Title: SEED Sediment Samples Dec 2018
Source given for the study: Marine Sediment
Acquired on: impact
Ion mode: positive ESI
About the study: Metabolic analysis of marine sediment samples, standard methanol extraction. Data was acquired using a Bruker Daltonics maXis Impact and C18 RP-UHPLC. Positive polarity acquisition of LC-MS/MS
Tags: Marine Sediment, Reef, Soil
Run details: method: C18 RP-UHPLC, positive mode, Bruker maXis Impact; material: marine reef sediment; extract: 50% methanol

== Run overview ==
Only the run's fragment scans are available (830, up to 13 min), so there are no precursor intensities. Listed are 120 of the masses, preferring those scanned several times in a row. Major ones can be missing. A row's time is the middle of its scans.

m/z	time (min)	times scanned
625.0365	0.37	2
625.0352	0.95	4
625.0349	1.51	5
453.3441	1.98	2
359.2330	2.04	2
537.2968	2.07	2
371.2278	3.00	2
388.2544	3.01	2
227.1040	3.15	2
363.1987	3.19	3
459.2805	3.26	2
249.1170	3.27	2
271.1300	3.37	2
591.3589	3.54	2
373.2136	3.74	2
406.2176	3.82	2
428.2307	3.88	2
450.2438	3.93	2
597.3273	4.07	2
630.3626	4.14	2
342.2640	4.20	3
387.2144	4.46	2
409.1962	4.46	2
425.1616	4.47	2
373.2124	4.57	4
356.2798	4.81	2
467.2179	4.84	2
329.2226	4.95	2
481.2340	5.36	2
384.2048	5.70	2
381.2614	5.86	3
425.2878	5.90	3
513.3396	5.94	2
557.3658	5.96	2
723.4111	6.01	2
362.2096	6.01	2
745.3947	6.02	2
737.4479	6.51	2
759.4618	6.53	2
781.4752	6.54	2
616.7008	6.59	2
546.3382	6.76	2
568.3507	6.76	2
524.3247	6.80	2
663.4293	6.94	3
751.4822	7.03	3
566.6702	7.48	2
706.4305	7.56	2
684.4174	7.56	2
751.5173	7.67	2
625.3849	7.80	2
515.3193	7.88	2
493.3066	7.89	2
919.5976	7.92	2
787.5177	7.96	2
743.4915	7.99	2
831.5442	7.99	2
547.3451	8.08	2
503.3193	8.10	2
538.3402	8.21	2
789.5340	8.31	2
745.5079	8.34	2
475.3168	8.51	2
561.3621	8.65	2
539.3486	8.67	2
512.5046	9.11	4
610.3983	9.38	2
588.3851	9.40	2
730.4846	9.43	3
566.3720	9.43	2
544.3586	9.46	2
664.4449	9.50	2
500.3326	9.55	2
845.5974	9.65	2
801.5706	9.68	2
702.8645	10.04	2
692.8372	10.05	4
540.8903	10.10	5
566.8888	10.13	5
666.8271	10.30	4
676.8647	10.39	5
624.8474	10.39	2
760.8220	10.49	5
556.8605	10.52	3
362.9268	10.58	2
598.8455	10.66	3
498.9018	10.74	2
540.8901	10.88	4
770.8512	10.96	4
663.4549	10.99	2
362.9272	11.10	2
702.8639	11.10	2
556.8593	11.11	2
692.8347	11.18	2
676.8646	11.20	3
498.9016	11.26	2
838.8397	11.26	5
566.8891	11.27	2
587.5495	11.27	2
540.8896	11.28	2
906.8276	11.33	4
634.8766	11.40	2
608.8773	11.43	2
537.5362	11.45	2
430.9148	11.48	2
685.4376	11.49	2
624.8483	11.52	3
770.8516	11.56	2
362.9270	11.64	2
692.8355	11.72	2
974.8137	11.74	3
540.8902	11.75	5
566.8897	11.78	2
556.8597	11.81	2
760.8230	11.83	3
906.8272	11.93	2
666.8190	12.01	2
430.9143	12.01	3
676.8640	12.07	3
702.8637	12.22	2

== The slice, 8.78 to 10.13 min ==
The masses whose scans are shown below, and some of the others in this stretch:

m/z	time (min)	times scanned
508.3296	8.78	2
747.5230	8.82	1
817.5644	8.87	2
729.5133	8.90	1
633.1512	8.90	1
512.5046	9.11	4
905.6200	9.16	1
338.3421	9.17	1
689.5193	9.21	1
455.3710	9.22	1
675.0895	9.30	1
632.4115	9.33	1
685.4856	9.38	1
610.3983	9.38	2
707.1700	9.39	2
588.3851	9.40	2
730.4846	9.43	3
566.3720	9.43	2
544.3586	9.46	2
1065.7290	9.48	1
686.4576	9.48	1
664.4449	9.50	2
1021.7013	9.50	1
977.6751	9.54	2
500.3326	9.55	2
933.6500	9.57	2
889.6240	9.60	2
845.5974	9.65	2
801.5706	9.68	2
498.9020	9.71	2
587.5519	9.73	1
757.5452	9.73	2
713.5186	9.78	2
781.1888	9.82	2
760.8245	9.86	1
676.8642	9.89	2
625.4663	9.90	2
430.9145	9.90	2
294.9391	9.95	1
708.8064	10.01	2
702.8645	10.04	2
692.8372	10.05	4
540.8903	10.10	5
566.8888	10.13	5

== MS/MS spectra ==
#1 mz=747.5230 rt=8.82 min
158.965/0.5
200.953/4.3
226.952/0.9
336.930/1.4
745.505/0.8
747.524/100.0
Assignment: Tentative composition C38H76NaO12+. This scan alone may not settle the call.

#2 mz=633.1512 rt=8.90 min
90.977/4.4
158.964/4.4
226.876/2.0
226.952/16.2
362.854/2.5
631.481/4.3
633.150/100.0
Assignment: Tentative composition C33H31Cl2N4O3S+. This scan alone may not settle the call. Estimated probability 0.64.
Ranked candidates for C33H30Cl2N4O3S [M+H]+:
Cc1cc(C)c(C2C(C#N)=C(N)N(c3ccc(Cl)c([N+](=O)[O-])c3)C3=C2C(=O)CC(C)(C)C3)cc1CSc1ccc(Cl)cc1, p=0.07
Cc1cc(CSc2ccc(Cl)cc2)c(C)c(C2C(C#N)=C(N)N(c3cc([N+](=O)[O-])ccc3Cl)C3=C2C(=O)CC(C)(C)C3)c1, p=0.04
Cc1cc(C)c(C2C(C#N)=C(N)N(c3cc([N+](=O)[O-])ccc3Cl)C3=C2C(=O)CC(C)(C)C3)cc1CSc1ccc(Cl)cc1, p=0.03
Cc1cc(C)c(C2C(C#N)=C(N)N(c3ccc(Cl)cc3[N+](=O)[O-])C3=C2C(=O)CC(C)(C)C3)cc1CSc1ccc(Cl)cc1, p=0.03
other, p=0.83
Peak formulas, by exact mass:
158.964 = C6H3Cl2N+•
633.150 = C33H31Cl2N4O3S+ precursor

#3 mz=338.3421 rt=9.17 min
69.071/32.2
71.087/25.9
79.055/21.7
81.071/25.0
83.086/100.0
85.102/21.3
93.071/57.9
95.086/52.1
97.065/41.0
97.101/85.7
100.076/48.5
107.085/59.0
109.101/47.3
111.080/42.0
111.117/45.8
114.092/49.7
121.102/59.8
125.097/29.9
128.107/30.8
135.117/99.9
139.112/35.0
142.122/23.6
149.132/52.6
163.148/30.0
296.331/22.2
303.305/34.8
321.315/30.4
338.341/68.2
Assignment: Likely formula C22H43NO ([M+H]+, ion C22H44NO+). Estimated probability 0.95. Class: Fatty Acyls.
Peak formulas, by exact mass:
69.071 = C5H9+
79.055 = C6H7+
81.071 = C6H9+
83.086 = C6H11+
85.102 = C6H13+
93.071 = C7H9+
95.086 = C7H11+
97.065 = C6H9O+
97.101 = C7H13+
100.076 = C5H10NO+
107.085 = C8H11+
109.101 = C8H13+
111.080 = C7H11O+
111.117 = C8H15+
121.102 = C9H13+
125.097 = C8H13O+
128.107 = C7H14NO+
135.117 = C10H15+
139.112 = C9H15O+ (loss of C13H29N)
142.122 = C8H16NO+ (loss of C14H28)
149.132 = C11H17+
163.148 = C12H19+
296.331 = C20H42N+ (loss of C2H2O)
303.305 = C22H39+ (loss of H2O + NH3)
321.315 = C22H41O+ (loss of NH3)
338.341 = C22H44NO+ precursor

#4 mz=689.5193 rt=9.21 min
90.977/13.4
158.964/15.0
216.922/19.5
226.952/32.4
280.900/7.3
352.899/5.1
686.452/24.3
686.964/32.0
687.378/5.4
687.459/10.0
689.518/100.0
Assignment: Reads as inorganic or metal-containing ion. Estimated probability 0.80.

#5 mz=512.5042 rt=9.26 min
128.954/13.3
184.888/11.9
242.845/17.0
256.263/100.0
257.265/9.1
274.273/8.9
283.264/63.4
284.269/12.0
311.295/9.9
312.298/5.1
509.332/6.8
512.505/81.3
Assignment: Composition C32H66NO3+; not identified further. This scan alone may not settle the call.

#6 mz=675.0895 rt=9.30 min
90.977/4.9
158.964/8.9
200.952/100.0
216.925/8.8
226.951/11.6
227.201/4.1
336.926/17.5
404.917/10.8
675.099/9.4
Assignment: Reads as inorganic or metal-containing ion. Estimated probability 0.80.

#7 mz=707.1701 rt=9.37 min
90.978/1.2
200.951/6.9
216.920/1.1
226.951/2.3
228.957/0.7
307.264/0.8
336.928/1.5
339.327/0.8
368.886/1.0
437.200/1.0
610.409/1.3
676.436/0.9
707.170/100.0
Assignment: Reads as siloxane background ion. This scan alone may not settle the call. Estimated probability 0.86.

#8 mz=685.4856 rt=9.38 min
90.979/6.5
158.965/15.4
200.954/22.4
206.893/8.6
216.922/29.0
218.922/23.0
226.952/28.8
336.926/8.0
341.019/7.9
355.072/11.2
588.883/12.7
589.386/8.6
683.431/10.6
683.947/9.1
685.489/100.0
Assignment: Reads as siloxane background ion. This scan alone may not settle the call. Estimated probability 0.93.

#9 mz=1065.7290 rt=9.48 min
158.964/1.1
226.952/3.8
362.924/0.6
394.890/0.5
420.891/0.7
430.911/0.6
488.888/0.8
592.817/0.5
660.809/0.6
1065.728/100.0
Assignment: Tentative composition C56H105O18+. Another ion of the same compound would help confirm this.

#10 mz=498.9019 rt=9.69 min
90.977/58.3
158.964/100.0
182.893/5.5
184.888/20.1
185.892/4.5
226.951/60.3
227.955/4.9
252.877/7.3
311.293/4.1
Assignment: Reads as salt cluster ion. Estimated probability 0.96.

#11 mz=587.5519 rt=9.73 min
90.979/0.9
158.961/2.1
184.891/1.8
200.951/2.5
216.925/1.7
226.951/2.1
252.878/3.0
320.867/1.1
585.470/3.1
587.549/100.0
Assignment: Reads as inorganic or metal-containing ion. Estimated probability 0.80.

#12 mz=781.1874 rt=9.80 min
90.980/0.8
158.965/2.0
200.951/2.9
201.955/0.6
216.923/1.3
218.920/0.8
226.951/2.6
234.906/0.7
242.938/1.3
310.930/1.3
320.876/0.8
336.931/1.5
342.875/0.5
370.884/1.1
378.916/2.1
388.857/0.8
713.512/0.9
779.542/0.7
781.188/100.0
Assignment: Reads as siloxane background ion. This scan alone may not settle the call. Estimated probability 0.93.

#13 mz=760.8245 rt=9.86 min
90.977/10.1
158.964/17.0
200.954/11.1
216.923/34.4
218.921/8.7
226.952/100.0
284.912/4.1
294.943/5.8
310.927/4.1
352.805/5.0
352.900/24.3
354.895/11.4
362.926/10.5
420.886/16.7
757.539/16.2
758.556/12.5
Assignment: Likely salt cluster ion: C10H10O20ClNa12+. Estimated probability 0.61.

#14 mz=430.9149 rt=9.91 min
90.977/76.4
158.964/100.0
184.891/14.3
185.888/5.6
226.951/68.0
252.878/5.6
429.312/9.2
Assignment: Reads as salt cluster ion. Estimated probability 0.84.

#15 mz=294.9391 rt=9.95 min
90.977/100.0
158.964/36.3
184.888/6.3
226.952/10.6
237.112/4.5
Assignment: Reads as salt cluster ion. Estimated probability 0.80.

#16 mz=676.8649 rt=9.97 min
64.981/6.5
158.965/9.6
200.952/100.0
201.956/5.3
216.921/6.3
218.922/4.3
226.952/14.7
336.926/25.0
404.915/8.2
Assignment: Reads as inorganic or metal-containing ion. Estimated probability 0.80.

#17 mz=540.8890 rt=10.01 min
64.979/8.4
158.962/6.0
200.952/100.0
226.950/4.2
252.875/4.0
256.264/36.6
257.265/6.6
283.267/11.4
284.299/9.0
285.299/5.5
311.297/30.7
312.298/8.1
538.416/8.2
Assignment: Reads as inorganic or metal-containing ion. Estimated probability 0.80.

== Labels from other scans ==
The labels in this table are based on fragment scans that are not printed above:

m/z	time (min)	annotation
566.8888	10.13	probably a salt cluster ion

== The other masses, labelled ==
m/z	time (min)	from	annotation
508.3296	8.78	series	likely a PEG-type polymer or detergent, one of a series 44.026 Da apart in neutral mass
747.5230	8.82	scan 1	tentatively C38H76NaO12+
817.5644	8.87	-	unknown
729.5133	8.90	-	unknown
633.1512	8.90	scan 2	tentatively C33H31Cl2N4O3S+
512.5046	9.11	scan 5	probably C32H66NO3+
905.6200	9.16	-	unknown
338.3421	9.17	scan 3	probably C22H43NO [M+H]+
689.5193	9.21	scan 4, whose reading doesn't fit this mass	unknown
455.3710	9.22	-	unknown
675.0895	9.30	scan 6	probably an inorganic or metal-containing ion
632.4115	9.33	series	likely a PEG-type polymer or detergent, one of a series 44.026 Da apart in neutral mass
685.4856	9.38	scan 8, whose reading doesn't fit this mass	unknown
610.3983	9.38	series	likely a PEG-type polymer or detergent, one of a series 44.026 Da apart in neutral mass
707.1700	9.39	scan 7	probably a siloxane background ion
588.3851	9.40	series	likely a PEG-type polymer or detergent, one of a series 44.026 Da apart in neutral mass
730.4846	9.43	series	likely a PEG-type polymer or detergent, one of a series 44.026 Da apart in neutral mass
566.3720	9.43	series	likely a PEG-type polymer or detergent, one of a series 44.026 Da apart in neutral mass
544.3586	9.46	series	likely a PEG-type polymer or detergent, one of a series 44.026 Da apart in neutral mass
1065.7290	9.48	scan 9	tentatively C56H105O18+, in a PEG-type series, so probably a contaminant
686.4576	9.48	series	likely a PEG-type polymer or detergent, one of a series 44.026 Da apart in neutral mass
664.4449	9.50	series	likely a PEG-type polymer or detergent, one of a series 44.026 Da apart in neutral mass
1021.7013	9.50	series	likely a PEG-type polymer or detergent, one of a series 44.026 Da apart in neutral mass
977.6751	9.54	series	likely a PEG-type polymer or detergent, one of a series 44.026 Da apart in neutral mass
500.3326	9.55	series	likely a PEG-type polymer or detergent, one of a series 44.026 Da apart in neutral mass
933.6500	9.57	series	likely a PEG-type polymer or detergent, one of a series 44.026 Da apart in neutral mass
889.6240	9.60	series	likely a PEG-type polymer or detergent, one of a series 44.026 Da apart in neutral mass
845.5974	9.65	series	likely a PEG-type polymer or detergent, one of a series 44.026 Da apart in neutral mass
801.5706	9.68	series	likely a PEG-type polymer or detergent, one of a series 44.026 Da apart in neutral mass
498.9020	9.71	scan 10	probably a salt cluster ion
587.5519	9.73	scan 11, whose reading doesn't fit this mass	unknown
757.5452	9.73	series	likely a PEG-type polymer or detergent, one of a series 44.026 Da apart in neutral mass
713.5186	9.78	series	likely a PEG-type polymer or detergent, one of a series 44.026 Da apart in neutral mass
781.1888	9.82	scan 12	probably a siloxane background ion
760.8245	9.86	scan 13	probably a salt cluster ion
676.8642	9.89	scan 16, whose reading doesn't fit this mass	unknown
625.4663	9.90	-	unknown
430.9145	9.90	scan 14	probably a salt cluster ion
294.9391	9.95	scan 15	probably a salt cluster ion
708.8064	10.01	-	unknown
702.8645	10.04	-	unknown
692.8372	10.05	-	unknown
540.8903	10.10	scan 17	probably an inorganic or metal-containing ion